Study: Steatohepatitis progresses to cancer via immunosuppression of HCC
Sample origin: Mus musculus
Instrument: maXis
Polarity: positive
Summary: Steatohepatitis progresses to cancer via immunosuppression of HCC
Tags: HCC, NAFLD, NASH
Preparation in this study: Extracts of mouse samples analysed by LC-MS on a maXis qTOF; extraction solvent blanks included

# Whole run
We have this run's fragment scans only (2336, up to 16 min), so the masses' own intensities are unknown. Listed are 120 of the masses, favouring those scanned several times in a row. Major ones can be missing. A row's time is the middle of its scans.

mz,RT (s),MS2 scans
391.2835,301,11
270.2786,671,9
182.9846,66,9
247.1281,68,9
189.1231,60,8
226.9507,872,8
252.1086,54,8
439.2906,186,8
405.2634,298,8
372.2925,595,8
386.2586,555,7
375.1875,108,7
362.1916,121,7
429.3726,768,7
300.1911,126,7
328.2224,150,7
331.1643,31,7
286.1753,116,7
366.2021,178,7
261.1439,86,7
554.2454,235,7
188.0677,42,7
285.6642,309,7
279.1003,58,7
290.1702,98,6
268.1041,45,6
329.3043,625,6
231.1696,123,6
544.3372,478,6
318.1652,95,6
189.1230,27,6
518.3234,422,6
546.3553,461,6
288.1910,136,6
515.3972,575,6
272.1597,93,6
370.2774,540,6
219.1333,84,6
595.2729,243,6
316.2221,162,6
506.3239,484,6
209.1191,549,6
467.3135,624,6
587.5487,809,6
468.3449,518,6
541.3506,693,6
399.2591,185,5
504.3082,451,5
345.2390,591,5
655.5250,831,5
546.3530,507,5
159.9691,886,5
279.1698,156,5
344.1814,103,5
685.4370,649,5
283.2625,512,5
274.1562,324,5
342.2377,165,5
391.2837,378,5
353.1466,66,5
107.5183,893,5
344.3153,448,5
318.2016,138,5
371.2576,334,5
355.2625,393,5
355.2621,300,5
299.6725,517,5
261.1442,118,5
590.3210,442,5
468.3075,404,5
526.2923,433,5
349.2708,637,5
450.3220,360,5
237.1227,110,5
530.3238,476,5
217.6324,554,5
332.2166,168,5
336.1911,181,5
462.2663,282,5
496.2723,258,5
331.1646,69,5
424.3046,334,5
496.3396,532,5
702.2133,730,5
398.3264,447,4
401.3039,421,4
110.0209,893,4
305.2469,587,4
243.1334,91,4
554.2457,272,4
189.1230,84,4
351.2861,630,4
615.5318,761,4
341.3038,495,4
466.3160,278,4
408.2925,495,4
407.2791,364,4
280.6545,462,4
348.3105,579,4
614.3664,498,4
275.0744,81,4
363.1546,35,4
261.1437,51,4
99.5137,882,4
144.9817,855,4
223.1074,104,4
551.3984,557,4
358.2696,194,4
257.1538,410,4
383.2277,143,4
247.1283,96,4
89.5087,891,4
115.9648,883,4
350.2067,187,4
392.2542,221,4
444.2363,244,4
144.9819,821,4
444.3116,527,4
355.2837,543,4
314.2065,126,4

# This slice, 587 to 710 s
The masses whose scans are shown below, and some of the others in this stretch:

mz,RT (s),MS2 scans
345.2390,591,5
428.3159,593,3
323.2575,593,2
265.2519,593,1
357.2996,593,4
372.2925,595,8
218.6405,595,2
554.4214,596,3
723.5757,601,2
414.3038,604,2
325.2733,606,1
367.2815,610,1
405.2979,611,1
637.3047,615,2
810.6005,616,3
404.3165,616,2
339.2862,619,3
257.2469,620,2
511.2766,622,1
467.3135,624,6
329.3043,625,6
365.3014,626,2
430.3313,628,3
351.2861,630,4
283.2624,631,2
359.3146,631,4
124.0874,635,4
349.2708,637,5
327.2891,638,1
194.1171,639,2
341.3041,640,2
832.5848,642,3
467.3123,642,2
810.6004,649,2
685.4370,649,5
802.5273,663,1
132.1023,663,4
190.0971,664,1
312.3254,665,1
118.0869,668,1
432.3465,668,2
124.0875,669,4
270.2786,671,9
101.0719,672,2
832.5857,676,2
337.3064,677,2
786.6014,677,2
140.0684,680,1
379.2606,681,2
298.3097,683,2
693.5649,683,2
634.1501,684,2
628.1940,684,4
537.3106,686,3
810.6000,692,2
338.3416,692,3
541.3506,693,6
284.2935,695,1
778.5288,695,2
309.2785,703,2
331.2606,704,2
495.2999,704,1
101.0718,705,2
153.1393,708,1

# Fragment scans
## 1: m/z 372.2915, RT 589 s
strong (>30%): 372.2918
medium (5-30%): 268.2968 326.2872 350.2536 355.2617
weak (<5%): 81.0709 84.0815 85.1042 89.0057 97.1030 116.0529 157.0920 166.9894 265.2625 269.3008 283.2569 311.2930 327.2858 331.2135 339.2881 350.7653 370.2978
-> Losses from the precursor: CH2O2 to 326.2872. Best ion formula, uncertain: C21H42NO2S+. A better scan would help confirm this.

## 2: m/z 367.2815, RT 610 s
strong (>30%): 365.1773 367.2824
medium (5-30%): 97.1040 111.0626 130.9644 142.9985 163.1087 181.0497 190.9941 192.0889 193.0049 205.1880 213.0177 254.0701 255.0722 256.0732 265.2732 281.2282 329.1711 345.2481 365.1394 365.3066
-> Best ion formula, uncertain: C20H40NaO4+. A better scan would help confirm this.

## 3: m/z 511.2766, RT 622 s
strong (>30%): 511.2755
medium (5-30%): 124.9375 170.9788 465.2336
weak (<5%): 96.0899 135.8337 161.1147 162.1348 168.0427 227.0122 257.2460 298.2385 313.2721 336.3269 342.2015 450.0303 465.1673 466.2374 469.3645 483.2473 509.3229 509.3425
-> Losses from the precursor: C2H4 to 483.2473.

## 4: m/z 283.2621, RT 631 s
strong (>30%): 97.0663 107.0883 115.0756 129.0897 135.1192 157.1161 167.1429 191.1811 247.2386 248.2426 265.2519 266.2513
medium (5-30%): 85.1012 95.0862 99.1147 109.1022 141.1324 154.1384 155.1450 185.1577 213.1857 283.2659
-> Losses from the precursor: H2O to 265.2519. Fragments: 265.2519 C18H33O+, 115.0756 C6H11O2+. Composition C18H35O2+; not identified further. Much of the strong signal is not assigned to this ion.

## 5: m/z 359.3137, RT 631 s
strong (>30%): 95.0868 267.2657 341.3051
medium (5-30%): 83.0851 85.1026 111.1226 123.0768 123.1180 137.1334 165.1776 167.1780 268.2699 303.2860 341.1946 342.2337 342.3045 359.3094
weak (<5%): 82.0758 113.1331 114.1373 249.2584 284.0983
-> Losses from the precursor: H2O to 341.3051. Composition C21H43O4+; not identified further. A better scan would help confirm this.

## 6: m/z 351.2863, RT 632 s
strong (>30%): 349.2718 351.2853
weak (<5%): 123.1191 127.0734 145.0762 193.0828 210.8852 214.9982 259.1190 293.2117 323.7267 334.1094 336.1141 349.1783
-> Composition C20H40NaO3+; not identified further. This ion alone may not settle the call.

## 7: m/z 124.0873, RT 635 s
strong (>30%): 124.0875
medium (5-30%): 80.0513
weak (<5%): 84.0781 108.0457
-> Best ion formula, uncertain: C6H10N3+. A better scan would help confirm this.

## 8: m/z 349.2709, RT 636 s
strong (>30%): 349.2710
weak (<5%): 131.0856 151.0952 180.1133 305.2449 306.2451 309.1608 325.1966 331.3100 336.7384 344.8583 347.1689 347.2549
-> Composition C20H38NaO3+; not identified further. This ion alone may not settle the call.

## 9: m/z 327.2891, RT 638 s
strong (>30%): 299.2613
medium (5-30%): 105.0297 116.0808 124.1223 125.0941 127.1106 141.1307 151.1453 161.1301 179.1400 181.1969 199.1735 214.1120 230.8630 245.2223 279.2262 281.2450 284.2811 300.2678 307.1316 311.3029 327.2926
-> Best ion formula, uncertain: C20H39O3+. A better scan would help confirm this. Much of the strong signal is not assigned to this ion.

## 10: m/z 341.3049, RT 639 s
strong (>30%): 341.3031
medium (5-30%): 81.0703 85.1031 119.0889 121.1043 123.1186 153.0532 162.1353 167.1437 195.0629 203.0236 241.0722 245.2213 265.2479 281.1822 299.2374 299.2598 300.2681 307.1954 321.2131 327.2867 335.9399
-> Losses from the precursor: C3H6 to 299.2598. Fragments: 167.1437 C11H19O+, 81.0703 C6H9+. Best ion formula, uncertain: C21H41O3+.

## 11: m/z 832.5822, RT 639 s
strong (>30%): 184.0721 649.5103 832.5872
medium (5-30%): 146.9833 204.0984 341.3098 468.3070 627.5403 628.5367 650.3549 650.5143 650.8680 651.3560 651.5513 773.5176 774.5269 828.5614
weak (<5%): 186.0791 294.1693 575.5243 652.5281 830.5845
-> C48H83NO8P+; most likely C48H82NO8P as [M+H]+. No structure assigned.

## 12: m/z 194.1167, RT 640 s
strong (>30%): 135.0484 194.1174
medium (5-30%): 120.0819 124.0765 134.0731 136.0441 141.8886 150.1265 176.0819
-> Losses from the precursor: CO2 to 150.1265. Composition C11H16NO2+; not identified further. A better scan would help confirm this.

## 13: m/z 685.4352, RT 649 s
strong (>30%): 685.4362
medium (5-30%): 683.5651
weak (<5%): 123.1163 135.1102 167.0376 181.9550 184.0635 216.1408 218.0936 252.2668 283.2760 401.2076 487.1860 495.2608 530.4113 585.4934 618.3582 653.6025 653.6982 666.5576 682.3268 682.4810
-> Composition C42H63NaO4P+; not identified further. This ion alone may not settle the call.

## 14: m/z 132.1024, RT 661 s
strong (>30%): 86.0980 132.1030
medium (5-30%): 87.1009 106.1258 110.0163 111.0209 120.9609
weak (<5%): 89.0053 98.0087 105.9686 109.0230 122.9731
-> Losses from the precursor: CH2O2 to 86.0980. Composition C6H14NO2+; not identified further. A better scan would help confirm this.

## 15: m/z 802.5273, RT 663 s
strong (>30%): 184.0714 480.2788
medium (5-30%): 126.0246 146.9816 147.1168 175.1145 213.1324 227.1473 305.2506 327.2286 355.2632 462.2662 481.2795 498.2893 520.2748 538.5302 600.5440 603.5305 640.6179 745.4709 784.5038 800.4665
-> Fragments with one fitting formula: 147.1168 C11H15+.

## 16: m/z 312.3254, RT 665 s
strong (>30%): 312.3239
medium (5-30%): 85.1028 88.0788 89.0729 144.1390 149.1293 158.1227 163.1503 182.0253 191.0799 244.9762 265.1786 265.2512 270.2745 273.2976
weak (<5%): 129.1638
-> Fragments with one fitting formula: 144.1390 C8H18NO+, 129.1638 C9H21+.

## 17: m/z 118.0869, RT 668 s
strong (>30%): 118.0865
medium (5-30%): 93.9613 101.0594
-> Best ion formula, uncertain: C5H12NO2+.

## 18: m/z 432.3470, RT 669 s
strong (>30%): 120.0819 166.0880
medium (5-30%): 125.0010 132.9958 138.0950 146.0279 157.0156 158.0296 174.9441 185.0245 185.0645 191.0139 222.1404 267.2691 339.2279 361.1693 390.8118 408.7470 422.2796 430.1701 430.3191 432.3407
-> Best ion formula, uncertain: C27H46NO3+. Much of the strong signal is not assigned to this ion.

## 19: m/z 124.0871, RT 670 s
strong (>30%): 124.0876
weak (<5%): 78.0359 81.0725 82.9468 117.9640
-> Composition C6H10N3+; not identified further. A better scan would help confirm this.

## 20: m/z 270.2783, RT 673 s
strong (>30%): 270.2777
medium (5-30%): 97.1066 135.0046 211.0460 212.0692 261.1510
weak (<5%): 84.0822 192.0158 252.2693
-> Losses from the precursor: H2O to 252.2693. Best ion formula, uncertain: C17H36NO+.

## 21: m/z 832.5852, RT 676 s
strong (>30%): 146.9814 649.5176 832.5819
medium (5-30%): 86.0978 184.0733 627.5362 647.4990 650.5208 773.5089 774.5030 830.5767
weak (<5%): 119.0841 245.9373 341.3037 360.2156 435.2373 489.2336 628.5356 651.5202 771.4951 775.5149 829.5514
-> Assigned ions: 774.5030 C42H74NNaO8P+, 773.5089 C43H75NaO8P+, 627.5362 C41H71O4+, 146.9814 C2H5NaO4P+. Best ion formula, uncertain: C46H84NNaO8P+. Confidence 0.61.

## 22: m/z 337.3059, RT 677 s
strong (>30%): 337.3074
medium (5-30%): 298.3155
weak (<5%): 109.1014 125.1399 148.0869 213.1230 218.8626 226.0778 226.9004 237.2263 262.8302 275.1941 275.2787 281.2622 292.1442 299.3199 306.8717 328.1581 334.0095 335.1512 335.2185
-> Fragments with one fitting formula: 109.1014 C8H13+.

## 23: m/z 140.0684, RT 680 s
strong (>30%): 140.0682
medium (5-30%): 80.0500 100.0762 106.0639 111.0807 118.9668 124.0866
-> Best ion formula, uncertain: C5H11NNaO2+. This ion alone may not settle the call.

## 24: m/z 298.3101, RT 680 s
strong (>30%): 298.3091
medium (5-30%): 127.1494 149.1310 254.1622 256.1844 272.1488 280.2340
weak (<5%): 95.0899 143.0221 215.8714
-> Composition C19H40NO+; not identified further.

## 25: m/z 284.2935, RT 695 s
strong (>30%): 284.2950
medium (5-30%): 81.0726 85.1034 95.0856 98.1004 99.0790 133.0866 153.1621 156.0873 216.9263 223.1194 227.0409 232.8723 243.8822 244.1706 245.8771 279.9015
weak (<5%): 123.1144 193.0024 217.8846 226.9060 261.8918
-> Best ion formula, uncertain: C18H38NO+. A better scan would help confirm this.

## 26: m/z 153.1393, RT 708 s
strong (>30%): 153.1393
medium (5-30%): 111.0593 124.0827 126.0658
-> Best ion formula, uncertain: C9H17N2+. A better scan would help confirm this.

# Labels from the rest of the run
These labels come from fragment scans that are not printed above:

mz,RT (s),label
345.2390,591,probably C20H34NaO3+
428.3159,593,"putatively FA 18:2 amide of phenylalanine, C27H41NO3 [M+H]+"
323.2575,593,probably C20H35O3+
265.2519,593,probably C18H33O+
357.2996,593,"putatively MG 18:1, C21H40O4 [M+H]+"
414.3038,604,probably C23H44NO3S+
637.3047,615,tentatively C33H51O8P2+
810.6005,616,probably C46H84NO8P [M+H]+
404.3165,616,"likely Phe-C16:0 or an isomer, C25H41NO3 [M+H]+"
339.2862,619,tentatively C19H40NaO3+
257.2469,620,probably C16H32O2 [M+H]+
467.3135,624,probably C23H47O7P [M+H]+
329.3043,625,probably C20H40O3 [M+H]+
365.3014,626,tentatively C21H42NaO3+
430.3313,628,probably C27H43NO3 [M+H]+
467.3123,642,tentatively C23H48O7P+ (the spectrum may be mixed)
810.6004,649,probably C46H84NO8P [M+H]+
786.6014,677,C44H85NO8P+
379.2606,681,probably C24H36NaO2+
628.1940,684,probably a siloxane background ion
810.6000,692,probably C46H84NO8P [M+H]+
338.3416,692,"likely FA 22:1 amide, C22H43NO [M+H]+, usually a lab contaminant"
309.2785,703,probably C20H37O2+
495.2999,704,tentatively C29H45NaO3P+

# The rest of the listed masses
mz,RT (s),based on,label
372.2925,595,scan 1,tentatively C21H42NO2S+
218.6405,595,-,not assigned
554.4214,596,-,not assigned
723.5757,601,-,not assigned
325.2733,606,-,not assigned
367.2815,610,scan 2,tentatively C20H40NaO4+
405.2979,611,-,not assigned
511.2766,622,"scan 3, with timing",probably [M+2Na-H]+ of the molecule that gives 467.3135 (C23H47O7P)
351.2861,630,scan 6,probably C20H40NaO3+
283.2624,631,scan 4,probably C18H35O2+ (the spectrum may be mixed)
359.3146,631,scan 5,probably C21H43O4+
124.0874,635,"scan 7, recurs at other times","tentatively C6H10N3+ (perhaps background, or a peak's tail)"
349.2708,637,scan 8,probably C20H38NaO3+
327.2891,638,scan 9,tentatively C20H39O3+ (the spectrum may be mixed)
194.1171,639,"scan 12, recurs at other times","probably C11H16NO2+ (perhaps background, or a peak's tail)"
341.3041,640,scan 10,tentatively C21H41O3+
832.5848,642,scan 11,probably C48H82NO8P [M+H]+
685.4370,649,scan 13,probably C42H63NaO4P+
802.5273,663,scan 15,not assigned
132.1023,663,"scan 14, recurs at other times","probably C6H14NO2+ (perhaps background, or a peak's tail)"
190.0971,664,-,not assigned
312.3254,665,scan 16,not assigned
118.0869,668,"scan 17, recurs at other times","tentatively C5H12NO2+ (perhaps background, or a peak's tail)"
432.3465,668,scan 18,tentatively C27H46NO3+ (the spectrum may be mixed)
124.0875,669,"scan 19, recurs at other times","probably C6H10N3+ (perhaps background, or a peak's tail)"
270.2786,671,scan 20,tentatively C17H36NO+
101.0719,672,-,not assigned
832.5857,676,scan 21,tentatively C46H84NNaO8P+
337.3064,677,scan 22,not assigned
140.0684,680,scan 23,tentatively C5H11NNaO2+
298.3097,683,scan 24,probably C19H40NO+
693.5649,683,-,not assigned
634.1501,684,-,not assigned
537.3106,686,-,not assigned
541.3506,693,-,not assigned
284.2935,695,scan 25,tentatively C18H38NO+
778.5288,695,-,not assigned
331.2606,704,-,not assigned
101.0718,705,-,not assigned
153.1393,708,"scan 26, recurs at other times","tentatively C9H17N2+ (perhaps background, or a peak's tail)"

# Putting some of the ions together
- At 624 s, 2 masses probably come from one molecule, C23H47O7P: 467.3135 [M+H]+ and 511.2766 [M+2Na-H]+.